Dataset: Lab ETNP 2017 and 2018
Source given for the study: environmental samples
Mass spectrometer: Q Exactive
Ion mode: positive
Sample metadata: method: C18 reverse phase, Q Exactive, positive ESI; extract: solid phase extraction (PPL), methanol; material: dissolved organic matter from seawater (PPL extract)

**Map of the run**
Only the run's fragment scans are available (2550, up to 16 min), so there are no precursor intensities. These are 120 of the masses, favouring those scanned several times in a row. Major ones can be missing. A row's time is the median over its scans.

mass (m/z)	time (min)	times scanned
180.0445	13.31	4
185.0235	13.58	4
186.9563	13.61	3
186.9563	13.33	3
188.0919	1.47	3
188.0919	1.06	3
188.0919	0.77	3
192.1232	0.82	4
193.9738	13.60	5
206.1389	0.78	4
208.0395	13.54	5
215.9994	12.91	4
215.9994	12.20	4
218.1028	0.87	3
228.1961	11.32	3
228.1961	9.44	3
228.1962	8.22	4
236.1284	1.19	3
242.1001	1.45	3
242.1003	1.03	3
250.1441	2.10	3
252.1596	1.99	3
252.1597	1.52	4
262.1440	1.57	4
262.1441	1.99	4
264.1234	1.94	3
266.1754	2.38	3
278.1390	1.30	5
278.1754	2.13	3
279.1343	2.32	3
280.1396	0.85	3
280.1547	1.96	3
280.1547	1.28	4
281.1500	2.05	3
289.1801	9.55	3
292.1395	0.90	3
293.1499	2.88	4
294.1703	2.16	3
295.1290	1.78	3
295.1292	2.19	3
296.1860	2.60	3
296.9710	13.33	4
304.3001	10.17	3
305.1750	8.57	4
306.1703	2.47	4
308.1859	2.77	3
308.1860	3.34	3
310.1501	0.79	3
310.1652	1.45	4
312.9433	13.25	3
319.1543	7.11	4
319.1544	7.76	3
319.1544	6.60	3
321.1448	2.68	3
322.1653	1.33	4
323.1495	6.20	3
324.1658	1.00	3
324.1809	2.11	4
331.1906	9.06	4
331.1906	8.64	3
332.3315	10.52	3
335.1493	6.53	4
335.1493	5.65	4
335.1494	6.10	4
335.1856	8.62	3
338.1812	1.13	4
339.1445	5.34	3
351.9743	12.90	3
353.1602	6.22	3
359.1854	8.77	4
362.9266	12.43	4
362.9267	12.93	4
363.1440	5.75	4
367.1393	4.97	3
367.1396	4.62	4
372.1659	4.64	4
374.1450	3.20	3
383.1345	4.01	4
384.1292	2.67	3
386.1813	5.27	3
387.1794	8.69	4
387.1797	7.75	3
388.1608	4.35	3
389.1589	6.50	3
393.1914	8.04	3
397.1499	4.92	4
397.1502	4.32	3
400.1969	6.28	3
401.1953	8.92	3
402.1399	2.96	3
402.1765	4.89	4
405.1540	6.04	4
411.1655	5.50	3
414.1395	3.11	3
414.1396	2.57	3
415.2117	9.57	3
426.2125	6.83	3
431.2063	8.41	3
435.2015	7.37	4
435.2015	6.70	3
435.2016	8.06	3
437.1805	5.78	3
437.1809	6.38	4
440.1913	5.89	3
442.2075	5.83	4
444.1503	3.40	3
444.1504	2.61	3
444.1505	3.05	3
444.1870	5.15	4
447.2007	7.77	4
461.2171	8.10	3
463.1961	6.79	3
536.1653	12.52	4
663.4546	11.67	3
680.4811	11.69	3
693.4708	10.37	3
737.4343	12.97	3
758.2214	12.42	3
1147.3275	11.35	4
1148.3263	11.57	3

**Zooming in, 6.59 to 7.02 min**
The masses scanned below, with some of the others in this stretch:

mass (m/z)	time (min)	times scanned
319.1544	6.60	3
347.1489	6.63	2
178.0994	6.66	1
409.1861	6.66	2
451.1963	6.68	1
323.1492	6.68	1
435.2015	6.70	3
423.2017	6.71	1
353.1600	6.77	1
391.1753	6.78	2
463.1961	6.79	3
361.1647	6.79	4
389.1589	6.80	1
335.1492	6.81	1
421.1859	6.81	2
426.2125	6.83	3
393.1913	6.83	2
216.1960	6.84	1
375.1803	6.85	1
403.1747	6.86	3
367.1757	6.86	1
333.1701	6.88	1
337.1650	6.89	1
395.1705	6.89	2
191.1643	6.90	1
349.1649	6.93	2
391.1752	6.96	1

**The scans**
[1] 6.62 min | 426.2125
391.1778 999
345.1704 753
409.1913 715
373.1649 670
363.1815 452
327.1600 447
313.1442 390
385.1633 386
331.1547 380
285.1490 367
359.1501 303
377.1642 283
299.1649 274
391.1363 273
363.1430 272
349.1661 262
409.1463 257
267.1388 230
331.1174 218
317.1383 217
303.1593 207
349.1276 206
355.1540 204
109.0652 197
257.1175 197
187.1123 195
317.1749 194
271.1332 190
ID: C21H32NO8+; most likely C21H28O8 as [M+NH4]+. No structure assigned.
Fragment ions:
- 109.0652: C7H9O+
- 187.1123: C13H15O+
- 267.1388: C18H19O2+
- 285.1490: C18H21O3+
- 299.1649: C19H23O3+
- 303.1593: C18H23O4+ loss of C3H9NO4
- 313.1442: C19H21O4+
- 317.1383: C18H21O5+
- 317.1749: C19H25O4+ loss of C2H7NO4
- 327.1600: C20H23O4+
- 331.1174: C18H19O6+
- 331.1547: C19H23O5+
- 345.1704: C20H25O5+
- 349.1661: C19H25O6+ loss of C2H7NO2
- 355.1540: C21H23O5+
- 359.1501: C20H23O6+
- 363.1815: C20H27O6+ loss of CH5NO2
- 373.1649: C21H25O6+ loss of 2 H2O + NH3

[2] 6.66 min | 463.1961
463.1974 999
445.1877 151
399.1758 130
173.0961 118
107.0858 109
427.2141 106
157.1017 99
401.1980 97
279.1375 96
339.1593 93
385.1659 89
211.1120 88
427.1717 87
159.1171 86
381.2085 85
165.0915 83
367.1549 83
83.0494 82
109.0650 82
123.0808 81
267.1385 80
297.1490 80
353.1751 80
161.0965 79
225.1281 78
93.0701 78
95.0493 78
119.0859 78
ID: The ion is C24H31O9+. This scan alone may not settle the call.
Fragment ions:
- 83.0494: C5H7O+
- 93.0701: C7H9+
- 95.0493: C6H7O+
- 107.0858: C8H11+
- 109.0650: C7H9O+
- 119.0859: C9H11+
- 123.0808: C8H11O+
- 157.1017: C12H13+
- 159.1171: C12H15+
- 161.0965: C11H13O+
- 165.0915: C10H13O2+
- 173.0961: C12H13O+
- 211.1120: C15H15O+
- 225.1281: C16H17O+
- 267.1385: C18H19O2+ loss of C6H12O7
- 279.1375: C19H19O2+ loss of C5H12O7
- 297.1490: C19H21O3+ loss of C5H10O6
- 339.1593: C21H23O4+ loss of C3H8O5
- 353.1751: C22H25O4+ loss of C2H6O5
- 367.1549: C22H23O5+
- 385.1659: C22H25O6+ loss of C2H6O3
- 463.1974: C24H31O9+ precursor

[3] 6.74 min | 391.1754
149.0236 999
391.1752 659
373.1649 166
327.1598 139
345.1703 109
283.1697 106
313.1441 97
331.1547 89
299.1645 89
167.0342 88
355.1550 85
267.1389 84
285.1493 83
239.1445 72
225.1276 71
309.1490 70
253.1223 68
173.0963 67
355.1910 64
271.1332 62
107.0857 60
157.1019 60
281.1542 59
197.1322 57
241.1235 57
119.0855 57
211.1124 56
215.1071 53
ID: The ion is C21H27O7+.
Fragment ions:
- 107.0857: C8H11+
- 119.0855: C9H11+
- 149.0236: C8H5O3+
- 157.1019: C12H13+
- 167.0342: C8H7O4+
- 173.0963: C12H13O+
- 197.1322: C15H17+ loss of C6H10O7
- 211.1124: C15H15O+ loss of C6H12O6
- 215.1071: C14H15O2+ loss of C7H12O5
- 225.1276: C16H17O+ loss of C5H10O6
- 241.1235: C16H17O2+ loss of C5H10O5
- 253.1223: C17H17O2+ loss of C4H10O5
- 267.1389: C18H19O2+ loss of C3H8O5
- 271.1332: C17H19O3+ loss of C4H8O4
- 281.1542: C19H21O2+ loss of C2H6O5
- 283.1697: C19H23O2+ loss of C2H4O5
- 285.1493: C18H21O3+ loss of C3H6O4
- 299.1645: C19H23O3+ loss of C2H4O4
- 309.1490: C20H21O3+
- 313.1441: C19H21O4+ loss of C2H6O3
- 327.1598: C20H23O4+ loss of CH2O2 + H2O
- 331.1547: C19H23O5+ loss of C2H4O2
- 345.1703: C20H25O5+ loss of CH2O2
- 355.1550: C21H23O5+ loss of 2 H2O
- 373.1649: C21H25O6+ loss of H2O
- 391.1752: C21H27O7+ precursor

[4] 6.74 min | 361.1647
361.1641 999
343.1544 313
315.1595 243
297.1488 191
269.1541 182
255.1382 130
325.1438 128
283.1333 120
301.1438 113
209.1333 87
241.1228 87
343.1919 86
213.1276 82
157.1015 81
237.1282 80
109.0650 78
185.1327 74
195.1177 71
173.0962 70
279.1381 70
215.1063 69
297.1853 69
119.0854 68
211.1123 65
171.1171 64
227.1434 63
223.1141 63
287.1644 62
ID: The ion is C20H25O6+.
Fragment ions:
- 109.0650: C7H9O+
- 119.0854: C9H11+
- 157.1015: C12H13+
- 171.1171: C13H15+ loss of C7H10O6
- 173.0962: C12H13O+ loss of C8H12O5
- 185.1327: C14H17+ loss of C6H8O6
- 195.1177: C15H15+ loss of C5H10O6
- 209.1333: C16H17+ loss of C4H8O6
- 211.1123: C15H15O+ loss of C5H10O5
- 213.1276: C15H17O+ loss of C5H8O5
- 215.1063: C14H15O2+ loss of C6H10O4
- 227.1434: C16H19O+ loss of C4H6O5
- 237.1282: C17H17O+ loss of C3H8O5
- 241.1228: C16H17O2+ loss of C4H8O4
- 255.1382: C17H19O2+ loss of C3H6O4
- 269.1541: C18H21O2+ loss of C2H4O4
- 279.1381: C19H19O2+
- 283.1333: C18H19O3+ loss of C2H6O3
- 287.1644: C18H23O3+ loss of C2H2O3
- 297.1488: C19H21O3+ loss of CH2O2 + H2O
- 301.1438: C18H21O4+ loss of C2H4O2
- 315.1595: C19H23O4+ loss of CH2O2
- 325.1438: C20H21O4+ loss of 2 H2O
- 343.1544: C20H23O5+ loss of H2O
- 361.1641: C20H25O6+ precursor

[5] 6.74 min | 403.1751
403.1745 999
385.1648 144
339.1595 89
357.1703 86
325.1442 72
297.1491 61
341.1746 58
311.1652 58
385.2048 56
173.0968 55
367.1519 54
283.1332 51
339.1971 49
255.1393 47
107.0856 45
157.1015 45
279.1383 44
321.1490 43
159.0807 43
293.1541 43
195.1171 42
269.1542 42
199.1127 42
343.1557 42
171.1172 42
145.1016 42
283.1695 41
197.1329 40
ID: Ion formula probably C22H27O7+.
Fragment ions:
- 107.0856: C8H11+
- 145.1016: C11H13+
- 157.1015: C12H13+
- 159.0807: C11H11O+
- 171.1172: C13H15+
- 173.0968: C12H13O+
- 195.1171: C15H15+
- 197.1329: C15H17+
- 199.1127: C14H15O+
- 255.1393: C17H19O2+ loss of C5H8O5
- 269.1542: C18H21O2+ loss of C4H6O5
- 279.1383: C19H19O2+ loss of C3H8O5
- 283.1332: C18H19O3+ loss of C4H8O4
- 283.1695: C19H23O2+ loss of C3H4O5
- 293.1541: C20H21O2+ loss of C2H6O5
- 297.1491: C19H21O3+ loss of C3H6O4
- 311.1652: C20H23O3+ loss of C2H4O4
- 321.1490: C21H21O3+
- 325.1442: C20H21O4+ loss of C2H6O3
- 339.1595: C21H23O4+ loss of CH2O2 + H2O
- 341.1746: C21H25O4+ loss of CH2O3
- 357.1703: C21H25O5+ loss of CH2O2
- 385.1648: C22H25O6+ loss of H2O
- 403.1745: C22H27O7+ precursor

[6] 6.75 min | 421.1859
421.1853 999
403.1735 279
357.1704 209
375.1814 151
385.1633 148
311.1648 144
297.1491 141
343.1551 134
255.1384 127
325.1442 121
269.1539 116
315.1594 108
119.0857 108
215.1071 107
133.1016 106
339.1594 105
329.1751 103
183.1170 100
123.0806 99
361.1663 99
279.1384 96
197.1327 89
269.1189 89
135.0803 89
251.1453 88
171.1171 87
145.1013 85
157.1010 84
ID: C22H29O8+; most likely C22H28O8 as [M+H]+. No structure assigned.
Structure candidates for C22H28O8 [M+H]+, most likely first:
- CC1CC12C(=O)C1=C(C(=O)C2O)C2(C)CCCC(C)(CC(=O)O)C2C(O)C1OC=O: 0.10
- something else: 0.90
Fragment ions:
- 119.0857: C9H11+
- 123.0806: C8H11O+
- 133.1016: C10H13+
- 135.0803: C9H11O+
- 145.1013: C11H13+
- 157.1010: C12H13+
- 171.1171: C13H15+
- 183.1170: C14H15+
- 197.1327: C15H17+
- 215.1071: C14H15O2+
- 255.1384: C17H19O2+ loss of C5H10O6
- 269.1539: C18H21O2+ loss of C4H8O6
- 279.1384: C19H19O2+
- 297.1491: C19H21O3+ loss of C3H8O5
- 311.1648: C20H23O3+ loss of C2H6O5
- 315.1594: C19H23O4+ loss of C3H6O4
- 325.1442: C20H21O4+
- 329.1751: C20H25O4+ loss of C2H4O4
- 339.1594: C21H23O4+
- 343.1551: C20H23O5+ loss of C2H6O3
- 357.1704: C21H25O5+ loss of CH2O2 + H2O
- 375.1814: C21H27O6+ loss of CH2O2
- 421.1853: C22H29O8+ precursor

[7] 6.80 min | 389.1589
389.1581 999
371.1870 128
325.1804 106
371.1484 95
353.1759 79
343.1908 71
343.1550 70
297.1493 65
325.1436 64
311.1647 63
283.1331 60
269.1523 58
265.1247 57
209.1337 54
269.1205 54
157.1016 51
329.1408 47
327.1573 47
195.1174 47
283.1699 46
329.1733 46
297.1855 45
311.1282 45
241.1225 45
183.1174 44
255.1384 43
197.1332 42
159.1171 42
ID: Ion formula probably C19H26NaO7+.
Fragment ions:
- 157.1016: C12H13+
- 159.1171: C12H15+
- 183.1174: C14H15+
- 195.1174: C15H15+
- 197.1332: C15H17+ loss of C4H9NaO7
- 209.1337: C16H17+
- 241.1225: C16H17O2+
- 255.1384: C17H19O2+
- 269.1523: C16H22NaO2+ loss of C3H4O5
- 283.1331: C18H19O3+
- 297.1493: C19H21O3+
- 311.1282: C19H19O4+
- 327.1573: C18H24NaO4+ loss of CH2O3
- 389.1581: C19H26NaO7+ precursor

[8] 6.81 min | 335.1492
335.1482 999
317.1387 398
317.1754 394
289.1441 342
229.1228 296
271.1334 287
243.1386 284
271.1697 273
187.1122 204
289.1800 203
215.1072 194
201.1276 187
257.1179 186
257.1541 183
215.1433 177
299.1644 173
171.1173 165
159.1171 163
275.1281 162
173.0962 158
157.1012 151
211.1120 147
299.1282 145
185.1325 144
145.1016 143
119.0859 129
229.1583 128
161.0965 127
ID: C18H23O6+; most likely C18H22O6 as [M+H]+. No structure assigned.
Fragment ions:
- 119.0859: C9H11+
- 145.1016: C11H13+ loss of C7H10O6
- 157.1012: C12H13+ loss of C6H10O6
- 159.1171: C12H15+ loss of C6H8O6
- 161.0965: C11H13O+ loss of C7H10O5
- 171.1173: C13H15+ loss of C5H8O6
- 173.0962: C12H13O+ loss of C6H10O5
- 185.1325: C14H17+ loss of C4H6O6
- 187.1122: C13H15O+ loss of C5H8O5
- 201.1276: C14H17O+ loss of C4H6O5
- 211.1120: C15H15O+ loss of C3H8O5
- 215.1072: C14H15O2+ loss of C4H8O4
- 215.1433: C15H19O+ loss of C3H4O5
- 229.1228: C15H17O2+ loss of C3H6O4
- 229.1583: C16H21O+ loss of C2H2O5
- 243.1386: C16H19O2+ loss of C2H4O4
- 257.1179: C16H17O3+ loss of C2H6O3
- 257.1541: C17H21O2+ loss of CH2O4
- 271.1334: C17H19O3+ loss of CH2O2 + H2O
- 275.1281: C16H19O4+ loss of C2H4O2
- 289.1441: C17H21O4+ loss of CH2O2
- 299.1282: C18H19O4+ loss of 2 H2O
- 317.1387: C18H21O5+ loss of H2O
- 335.1482: C18H23O6+ precursor

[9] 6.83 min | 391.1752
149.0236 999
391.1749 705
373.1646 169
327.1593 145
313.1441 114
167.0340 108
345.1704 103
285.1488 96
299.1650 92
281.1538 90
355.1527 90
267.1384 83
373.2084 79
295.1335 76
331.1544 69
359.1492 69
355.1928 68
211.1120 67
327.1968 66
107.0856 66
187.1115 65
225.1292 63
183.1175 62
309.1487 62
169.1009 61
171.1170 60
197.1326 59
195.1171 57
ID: The ion is C21H27O7+.
Fragment ions:
- 107.0856: C8H11+
- 149.0236: C8H5O3+
- 167.0340: C8H7O4+
- 169.1009: C13H13+
- 171.1170: C13H15+
- 183.1175: C14H15+
- 187.1115: C13H15O+
- 195.1171: C15H15+ loss of C6H12O7
- 197.1326: C15H17+ loss of C6H10O7
- 211.1120: C15H15O+ loss of C6H12O6
- 267.1384: C18H19O2+ loss of C3H8O5
- 281.1538: C19H21O2+ loss of C2H6O5
- 285.1488: C18H21O3+ loss of C3H6O4
- 295.1335: C19H19O3+
- 299.1650: C19H23O3+ loss of C2H4O4
- 309.1487: C20H21O3+
- 313.1441: C19H21O4+ loss of C2H6O3
- 327.1593: C20H23O4+ loss of CH2O2 + H2O
- 331.1544: C19H23O5+ loss of C2H4O2
- 345.1704: C20H25O5+ loss of CH2O2
- 359.1492: C20H23O6+ loss of CH4O
- 373.1646: C21H25O6+ loss of H2O
- 391.1749: C21H27O7+ precursor

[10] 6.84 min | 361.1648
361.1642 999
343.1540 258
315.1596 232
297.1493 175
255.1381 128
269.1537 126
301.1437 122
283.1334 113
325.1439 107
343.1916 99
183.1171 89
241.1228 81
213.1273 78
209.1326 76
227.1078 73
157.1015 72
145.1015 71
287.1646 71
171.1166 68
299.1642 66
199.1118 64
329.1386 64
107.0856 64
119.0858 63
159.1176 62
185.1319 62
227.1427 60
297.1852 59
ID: The ion is C20H25O6+.
Fragment ions:
- 107.0856: C8H11+
- 119.0858: C9H11+
- 145.1015: C11H13+
- 157.1015: C12H13+
- 159.1176: C12H15+
- 171.1166: C13H15+ loss of C7H10O6
- 183.1171: C14H15+ loss of C6H10O6
- 185.1319: C14H17+ loss of C6H8O6
- 199.1118: C14H15O+ loss of C6H10O5
- 209.1326: C16H17+ loss of C4H8O6
- 213.1273: C15H17O+ loss of C5H8O5
- 227.1078: C15H15O2+ loss of C5H10O4
- 227.1427: C16H19O+ loss of C4H6O5
- 241.1228: C16H17O2+ loss of C4H8O4
- 255.1381: C17H19O2+ loss of C3H6O4
- 269.1537: C18H21O2+ loss of C2H4O4
- 283.1334: C18H19O3+ loss of C2H6O3
- 287.1646: C18H23O3+ loss of C2H2O3
- 297.1493: C19H21O3+ loss of CH2O2 + H2O
- 299.1642: C19H23O3+ loss of CH2O3
- 301.1437: C18H21O4+ loss of C2H4O2
- 315.1596: C19H23O4+ loss of CH2O2
- 325.1439: C20H21O4+ loss of 2 H2O
- 329.1386: C19H21O5+ loss of CH4O
- 343.1540: C20H23O5+ loss of H2O
- 361.1642: C20H25O6+ precursor

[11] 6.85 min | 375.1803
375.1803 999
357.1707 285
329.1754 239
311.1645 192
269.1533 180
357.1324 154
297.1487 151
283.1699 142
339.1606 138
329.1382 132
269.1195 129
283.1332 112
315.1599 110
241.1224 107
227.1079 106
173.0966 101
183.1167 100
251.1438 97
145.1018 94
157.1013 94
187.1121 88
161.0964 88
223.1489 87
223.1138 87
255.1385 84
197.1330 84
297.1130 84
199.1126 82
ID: The ion is C21H27O6+.
Fragment ions:
- 145.1018: C11H13+
- 157.1013: C12H13+
- 161.0964: C11H13O+
- 173.0966: C12H13O+
- 183.1167: C14H15+ loss of C7H12O6
- 187.1121: C13H15O+ loss of C8H12O5
- 197.1330: C15H17+ loss of C6H10O6
- 199.1126: C14H15O+ loss of C7H12O5
- 223.1489: C17H19+ loss of C4H8O6
- 227.1079: C15H15O2+ loss of C6H12O4
- 241.1224: C16H17O2+ loss of C5H10O4
- 251.1438: C18H19O+ loss of C3H8O5
- 255.1385: C17H19O2+ loss of C4H8O4
- 269.1533: C18H21O2+ loss of C3H6O4
- 283.1332: C18H19O3+ loss of C3H8O3
- 283.1699: C19H23O2+ loss of C2H4O4
- 297.1130: C18H17O4+
- 297.1487: C19H21O3+ loss of C2H6O3
- 311.1645: C20H23O3+ loss of CH2O2 + H2O
- 315.1599: C19H23O4+ loss of C2H4O2
- 329.1382: C19H21O5+ loss of C2H6O
- 329.1754: C20H25O4+ loss of CH2O2
- 339.1606: C21H23O4+ loss of 2 H2O
- 357.1707: C21H25O5+ loss of H2O
- 375.1803: C21H27O6+ precursor

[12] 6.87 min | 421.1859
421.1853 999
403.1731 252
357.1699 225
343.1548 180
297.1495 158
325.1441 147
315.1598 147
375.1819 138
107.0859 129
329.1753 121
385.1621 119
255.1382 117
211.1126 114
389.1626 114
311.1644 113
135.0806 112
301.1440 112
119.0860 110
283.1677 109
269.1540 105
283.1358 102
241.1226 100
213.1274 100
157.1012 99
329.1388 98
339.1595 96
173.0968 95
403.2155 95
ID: C22H29O8+; most likely C22H28O8 as [M+H]+. No structure assigned.
Fragment ions:
- 107.0859: C8H11+
- 119.0860: C9H11+
- 135.0806: C9H11O+
- 157.1012: C12H13+
- 173.0968: C12H13O+
- 211.1126: C15H15O+
- 213.1274: C15H17O+
- 241.1226: C16H17O2+ loss of C6H12O6
- 255.1382: C17H19O2+ loss of C5H10O6
- 269.1540: C18H21O2+ loss of C4H8O6
- 297.1495: C19H21O3+ loss of C3H8O5
- 301.1440: C18H21O4+ loss of C4H8O4
- 311.1644: C20H23O3+ loss of C2H6O5
- 315.1598: C19H23O4+ loss of C3H6O4
- 325.1441: C20H21O4+
- 329.1388: C19H21O5+ loss of C3H8O3
- 329.1753: C20H25O4+ loss of C2H4O4
- 339.1595: C21H23O4+
- 343.1548: C20H23O5+ loss of C2H6O3
- 357.1699: C21H25O5+ loss of CH2O2 + H2O
- 421.1853: C22H29O8+ precursor

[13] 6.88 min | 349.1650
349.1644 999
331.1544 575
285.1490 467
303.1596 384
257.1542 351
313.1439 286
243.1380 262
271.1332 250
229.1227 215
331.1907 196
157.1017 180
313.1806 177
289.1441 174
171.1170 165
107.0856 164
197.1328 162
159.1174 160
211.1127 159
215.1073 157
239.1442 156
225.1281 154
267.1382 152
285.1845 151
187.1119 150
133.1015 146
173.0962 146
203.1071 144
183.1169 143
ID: The ion is C19H25O6+.
Fragment ions:
- 107.0856: C8H11+
- 133.1015: C10H13+
- 157.1017: C12H13+ loss of C7H12O6
- 159.1174: C12H15+ loss of C7H10O6
- 171.1170: C13H15+ loss of C6H10O6
- 173.0962: C12H13O+ loss of C7H12O5
- 183.1169: C14H15+ loss of C5H10O6
- 187.1119: C13H15O+ loss of C6H10O5
- 197.1328: C15H17+ loss of C4H8O6
- 203.1071: C13H15O2+ loss of C6H10O4
- 211.1127: C15H15O+ loss of C4H10O5
- 215.1073: C14H15O2+ loss of C5H10O4
- 225.1281: C16H17O+ loss of C3H8O5
- 229.1227: C15H17O2+ loss of C4H8O4
- 239.1442: C17H19O+ loss of C2H6O5
- 243.1380: C16H19O2+ loss of C3H6O4
- 257.1542: C17H21O2+ loss of C2H4O4
- 267.1382: C18H19O2+
- 271.1332: C17H19O3+ loss of C2H6O3
- 285.1490: C18H21O3+ loss of CH2O2 + H2O
- 289.1441: C17H21O4+ loss of C2H4O2
- 303.1596: C18H23O4+ loss of CH2O2
- 313.1439: C19H21O4+ loss of 2 H2O
- 331.1544: C19H23O5+ loss of H2O
- 349.1644: C19H25O6+ precursor

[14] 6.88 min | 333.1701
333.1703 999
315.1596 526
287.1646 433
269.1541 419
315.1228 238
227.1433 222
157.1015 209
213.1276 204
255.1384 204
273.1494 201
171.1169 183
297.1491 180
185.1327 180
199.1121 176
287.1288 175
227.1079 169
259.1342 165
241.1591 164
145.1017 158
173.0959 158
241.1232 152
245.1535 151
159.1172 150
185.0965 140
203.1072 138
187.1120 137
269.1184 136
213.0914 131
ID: The ion is C19H25O5+.
Fragment ions:
- 145.1017: C11H13+ loss of C8H12O5
- 157.1015: C12H13+ loss of C7H12O5
- 159.1172: C12H15+ loss of C7H10O5
- 171.1169: C13H15+ loss of C6H10O5
- 173.0959: C12H13O+ loss of C7H12O4
- 185.0965: C13H13O+ loss of C6H12O4
- 185.1327: C14H17+ loss of C5H8O5
- 187.1120: C13H15O+ loss of C6H10O4
- 199.1121: C14H15O+ loss of C5H10O4
- 203.1072: C13H15O2+ loss of C6H10O3
- 213.0914: C14H13O2+ loss of C5H12O3
- 213.1276: C15H17O+ loss of C4H8O4
- 227.1079: C15H15O2+ loss of C4H10O3
- 227.1433: C16H19O+ loss of C3H6O4
- 241.1232: C16H17O2+ loss of C3H8O3
- 241.1591: C17H21O+ loss of C2H4O4
- 245.1535: C16H21O2+ loss of C3H4O3
- 255.1384: C17H19O2+ loss of C2H6O3
- 259.1342: C16H19O3+ loss of C3H6O2
- 269.1184: C17H17O3+
- 269.1541: C18H21O2+ loss of CH2O2 + H2O
- 273.1494: C17H21O3+ loss of C2H4O2
- 287.1288: C17H19O4+ loss of C2H6O
- 287.1646: C18H23O3+ loss of CH2O2
- 297.1491: C19H21O3+ loss of 2 H2O
- 315.1596: C19H23O4+ loss of H2O
- 333.1703: C19H25O5+ precursor

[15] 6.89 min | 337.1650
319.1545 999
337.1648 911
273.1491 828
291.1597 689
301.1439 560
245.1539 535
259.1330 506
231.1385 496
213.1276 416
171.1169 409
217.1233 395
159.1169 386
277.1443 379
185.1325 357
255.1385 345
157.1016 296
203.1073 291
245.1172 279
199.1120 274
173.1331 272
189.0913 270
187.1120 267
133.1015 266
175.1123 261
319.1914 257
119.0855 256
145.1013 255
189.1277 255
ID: C18H25O6+; most likely C18H24O6 as [M+H]+. No structure assigned.
Fragment ions:
- 119.0855: C9H11+
- 133.1015: C10H13+
- 145.1013: C11H13+ loss of C7H12O6
- 157.1016: C12H13+ loss of C6H12O6
- 159.1169: C12H15+ loss of C6H10O6
- 171.1169: C13H15+ loss of C5H10O6
- 173.1331: C13H17+ loss of C5H8O6
- 175.1123: C12H15O+ loss of C6H10O5
- 185.1325: C14H17+ loss of C4H8O6
- 187.1120: C13H15O+ loss of C5H10O5
- 189.0913: C12H13O2+ loss of C6H12O4
- 189.1277: C13H17O+ loss of C5H8O5
- 199.1120: C14H15O+ loss of C4H10O5
- 203.1073: C13H15O2+ loss of C5H10O4
- 213.1276: C15H17O+ loss of C3H8O5
- 217.1233: C14H17O2+ loss of C4H8O4
- 231.1385: C15H19O2+ loss of C3H6O4
- 245.1172: C15H17O3+ loss of C3H8O3
- 245.1539: C16H21O2+ loss of C2H4O4
- 255.1385: C17H19O2+
- 259.1330: C16H19O3+ loss of C2H6O3
- 273.1491: C17H21O3+ loss of CH2O2 + H2O
- 277.1443: C16H21O4+ loss of C2H4O2
- 291.1597: C17H23O4+ loss of CH2O2
- 301.1439: C18H21O4+ loss of 2 H2O
- 319.1545: C18H23O5+ loss of H2O
- 337.1648: C18H25O6+ precursor

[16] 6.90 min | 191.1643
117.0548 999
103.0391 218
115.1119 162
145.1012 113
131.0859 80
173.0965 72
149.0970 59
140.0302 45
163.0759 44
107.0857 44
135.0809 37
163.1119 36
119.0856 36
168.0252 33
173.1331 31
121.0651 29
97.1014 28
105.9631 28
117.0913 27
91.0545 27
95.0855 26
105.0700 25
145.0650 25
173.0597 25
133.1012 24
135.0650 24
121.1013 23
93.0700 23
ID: Ion formula probably C10H23O3+. Some main peaks are unassigned, so the spectrum may be mixed.

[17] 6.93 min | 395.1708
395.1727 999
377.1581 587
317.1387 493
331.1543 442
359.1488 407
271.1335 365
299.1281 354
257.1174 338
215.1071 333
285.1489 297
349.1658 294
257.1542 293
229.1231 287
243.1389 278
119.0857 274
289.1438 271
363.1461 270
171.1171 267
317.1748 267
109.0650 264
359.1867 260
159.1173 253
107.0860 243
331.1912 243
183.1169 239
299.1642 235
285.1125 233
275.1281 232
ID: C20H27O8+; most likely C20H26O8 as [M+H]+. No structure assigned.
Fragment ions:
- 107.0860: C8H11+
- 109.0650: C7H9O+
- 119.0857: C9H11+
- 159.1173: C12H15+
- 171.1171: C13H15+
- 183.1169: C14H15+
- 215.1071: C14H15O2+ loss of C6H12O6
- 229.1231: C15H17O2+ loss of C5H10O6
- 243.1389: C16H19O2+ loss of C4H8O6
- 257.1174: C16H17O3+ loss of C4H10O5
- 257.1542: C17H21O2+ loss of C3H6O6
- 271.1335: C17H19O3+ loss of C3H8O5
- 275.1281: C16H19O4+ loss of C4H8O4
- 285.1125: C17H17O4+
- 285.1489: C18H21O3+ loss of C2H6O5
- 289.1438: C17H21O4+ loss of C3H6O4
- 299.1281: C18H19O4+
- 299.1642: C19H23O3+ loss of CH4O5
- 317.1387: C18H21O5+ loss of C2H6O3
- 317.1748: C19H25O4+ loss of CH2O4
- 331.1543: C19H23O5+ loss of CH2O2 + H2O
- 349.1658: C19H25O6+ loss of CH2O2
- 359.1488: C20H23O6+ loss of 2 H2O
- 395.1727: C20H27O8+ precursor

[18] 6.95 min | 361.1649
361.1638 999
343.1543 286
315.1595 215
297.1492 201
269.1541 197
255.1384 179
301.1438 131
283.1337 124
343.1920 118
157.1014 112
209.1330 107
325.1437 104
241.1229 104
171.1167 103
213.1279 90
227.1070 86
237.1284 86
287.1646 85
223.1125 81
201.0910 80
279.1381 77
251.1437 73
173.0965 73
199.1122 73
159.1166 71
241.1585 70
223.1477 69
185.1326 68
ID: The ion is C20H25O6+.
Fragment ions:
- 157.1014: C12H13+
- 159.1166: C12H15+
- 171.1167: C13H15+ loss of C7H10O6
- 173.0965: C12H13O+ loss of C8H12O5
- 185.1326: C14H17+ loss of C6H8O6
- 199.1122: C14H15O+ loss of C6H10O5
- 201.0910: C13H13O2+ loss of C7H12O4
- 209.1330: C16H17+ loss of C4H8O6
- 213.1279: C15H17O+ loss of C5H8O5
- 223.1125: C16H15O+ loss of C4H10O5
- 223.1477: C17H19+ loss of C3H6O6
- 227.1070: C15H15O2+ loss of C5H10O4
- 237.1284: C17H17O+ loss of C3H8O5
- 241.1229: C16H17O2+ loss of C4H8O4
- 241.1585: C17H21O+ loss of C3H4O5
- 251.1437: C18H19O+ loss of C2H6O5
- 255.1384: C17H19O2+ loss of C3H6O4
- 269.1541: C18H21O2+ loss of C2H4O4
- 279.1381: C19H19O2+
- 283.1337: C18H19O3+ loss of C2H6O3
- 287.1646: C18H23O3+ loss of C2H2O3
- 297.1492: C19H21O3+ loss of CH2O2 + H2O
- 301.1438: C18H21O4+ loss of C2H4O2
- 315.1595: C19H23O4+ loss of CH2O2
- 325.1437: C20H21O4+ loss of 2 H2O
- 343.1543: C20H23O5+ loss of H2O
- 361.1638: C20H25O6+ precursor

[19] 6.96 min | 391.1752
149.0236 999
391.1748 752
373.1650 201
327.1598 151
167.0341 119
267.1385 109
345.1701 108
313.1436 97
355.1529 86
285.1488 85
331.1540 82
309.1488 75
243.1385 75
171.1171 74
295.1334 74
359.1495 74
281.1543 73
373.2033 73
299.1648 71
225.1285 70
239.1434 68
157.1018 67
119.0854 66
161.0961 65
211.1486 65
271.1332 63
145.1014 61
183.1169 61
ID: The ion is C21H27O7+.
Fragment ions:
- 119.0854: C9H11+
- 145.1014: C11H13+
- 149.0236: C8H5O3+
- 157.1018: C12H13+
- 161.0961: C11H13O+
- 167.0341: C8H7O4+
- 171.1171: C13H15+
- 183.1169: C14H15+
- 211.1486: C16H19+ loss of C5H8O7
- 225.1285: C16H17O+ loss of C5H10O6
- 239.1434: C17H19O+ loss of C4H8O6
- 243.1385: C16H19O2+ loss of C5H8O5
- 267.1385: C18H19O2+ loss of C3H8O5
- 271.1332: C17H19O3+ loss of C4H8O4
- 281.1543: C19H21O2+ loss of C2H6O5
- 285.1488: C18H21O3+ loss of C3H6O4
- 295.1334: C19H19O3+
- 299.1648: C19H23O3+ loss of C2H4O4
- 309.1488: C20H21O3+
- 313.1436: C19H21O4+ loss of C2H6O3
- 327.1598: C20H23O4+ loss of CH2O2 + H2O
- 331.1540: C19H23O5+ loss of C2H4O2
- 345.1701: C20H25O5+ loss of CH2O2
- 359.1495: C20H23O6+ loss of CH4O
- 373.1650: C21H25O6+ loss of H2O
- 391.1748: C21H27O7+ precursor

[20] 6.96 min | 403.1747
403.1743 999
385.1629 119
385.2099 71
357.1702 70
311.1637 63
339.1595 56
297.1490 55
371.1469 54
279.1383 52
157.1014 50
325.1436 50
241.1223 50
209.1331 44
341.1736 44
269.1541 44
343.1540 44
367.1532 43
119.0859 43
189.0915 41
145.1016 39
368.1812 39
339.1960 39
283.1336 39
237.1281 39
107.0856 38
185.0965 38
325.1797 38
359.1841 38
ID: The ion is C22H27O7+. This scan alone may not settle the call.
Fragment ions:
- 107.0856: C8H11+
- 119.0859: C9H11+
- 145.1016: C11H13+
- 157.1014: C12H13+
- 185.0965: C13H13O+
- 189.0915: C12H13O2+
- 209.1331: C16H17+ loss of C6H10O7
- 237.1281: C17H17O+ loss of C5H10O6
- 241.1223: C16H17O2+ loss of C6H10O5
- 269.1541: C18H21O2+ loss of C4H6O5
- 279.1383: C19H19O2+ loss of C3H8O5
- 283.1336: C18H19O3+ loss of C4H8O4
- 297.1490: C19H21O3+ loss of C3H6O4
- 311.1637: C20H23O3+ loss of C2H4O4
- 325.1436: C20H21O4+ loss of C2H6O3
- 325.1797: C21H25O3+ loss of CH2O4
- 339.1595: C21H23O4+ loss of CH2O2 + H2O
- 343.1540: C20H23O5+ loss of C2H4O2
- 357.1702: C21H25O5+ loss of CH2O2
- 403.1743: C22H27O7+ precursor

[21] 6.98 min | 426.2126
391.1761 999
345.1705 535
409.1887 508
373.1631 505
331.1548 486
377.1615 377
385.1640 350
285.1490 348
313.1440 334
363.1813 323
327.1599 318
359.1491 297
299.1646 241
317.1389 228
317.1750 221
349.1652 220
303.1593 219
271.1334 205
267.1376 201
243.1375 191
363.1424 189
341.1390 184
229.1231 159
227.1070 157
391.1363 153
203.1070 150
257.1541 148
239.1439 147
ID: C21H32NO8+; most likely C21H28O8 as [M+NH4]+. No structure assigned.
Fragment ions:
- 203.1070: C13H15O2+
- 227.1070: C15H15O2+
- 229.1231: C15H17O2+ loss of C6H15NO6
- 243.1375: C16H19O2+ loss of C5H13NO6
- 257.1541: C17H21O2+ loss of C4H11NO6
- 267.1376: C18H19O2+
- 285.1490: C18H21O3+
- 299.1646: C19H23O3+
- 303.1593: C18H23O4+ loss of C3H9NO4
- 313.1440: C19H21O4+
- 317.1389: C18H21O5+
- 317.1750: C19H25O4+ loss of C2H7NO4
- 327.1599: C20H23O4+
- 331.1548: C19H23O5+
- 341.1390: C20H21O5+
- 345.1705: C20H25O5+
- 349.1652: C19H25O6+ loss of C2H7NO2
- 359.1491: C20H23O6+
- 363.1813: C20H27O6+ loss of CH5NO2
- 391.1761: C21H27O7+ loss of H2O + NH3

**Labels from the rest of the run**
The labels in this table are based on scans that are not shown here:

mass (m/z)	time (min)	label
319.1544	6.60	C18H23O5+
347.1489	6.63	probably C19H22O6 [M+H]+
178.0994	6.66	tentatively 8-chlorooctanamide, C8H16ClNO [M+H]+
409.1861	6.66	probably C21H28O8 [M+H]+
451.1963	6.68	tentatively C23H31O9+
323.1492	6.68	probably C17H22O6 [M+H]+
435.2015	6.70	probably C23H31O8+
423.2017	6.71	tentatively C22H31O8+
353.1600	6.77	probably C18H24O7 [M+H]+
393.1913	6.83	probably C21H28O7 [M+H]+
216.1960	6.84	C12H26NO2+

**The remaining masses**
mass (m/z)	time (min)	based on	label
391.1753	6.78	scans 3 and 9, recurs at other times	C21H27O7+ (perhaps background, or a peak's tail)
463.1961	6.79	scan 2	probably C24H31O9+
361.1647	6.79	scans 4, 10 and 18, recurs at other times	C20H25O6+ (perhaps background, or a peak's tail)
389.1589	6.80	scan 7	tentatively C19H26NaO7+
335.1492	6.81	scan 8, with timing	probably [M+H-H2O]+ of the molecule that gives 353.1600 (C18H24O7)
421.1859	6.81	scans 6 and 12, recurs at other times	probably C22H28O8 [M+H]+ (perhaps background, or a peak's tail)
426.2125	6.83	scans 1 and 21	probably C21H28O8 [M+NH4]+
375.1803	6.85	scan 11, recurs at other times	C21H27O6+ (perhaps background, or a peak's tail)
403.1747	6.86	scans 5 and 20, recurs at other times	tentatively C22H27O7+ (perhaps background, or a peak's tail)
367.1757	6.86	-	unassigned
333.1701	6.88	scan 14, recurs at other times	C19H25O5+ (perhaps background, or a peak's tail)
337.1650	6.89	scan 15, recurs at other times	probably C18H24O6 [M+H]+ (perhaps background, or a peak's tail)
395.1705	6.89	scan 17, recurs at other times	probably C20H26O8 [M+H]+ (perhaps background, or a peak's tail)
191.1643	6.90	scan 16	tentatively C10H23O3+ (the spectrum may be mixed)
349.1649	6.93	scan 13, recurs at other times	C19H25O6+ (perhaps background, or a peak's tail)
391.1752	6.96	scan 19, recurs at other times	C21H27O7+ (perhaps background, or a peak's tail)

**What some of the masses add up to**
- At 6.77 min, 2 masses probably come from one molecule, C18H24O7: 353.1600 [M+H]+ and 335.1492 [M+H-H2O]+.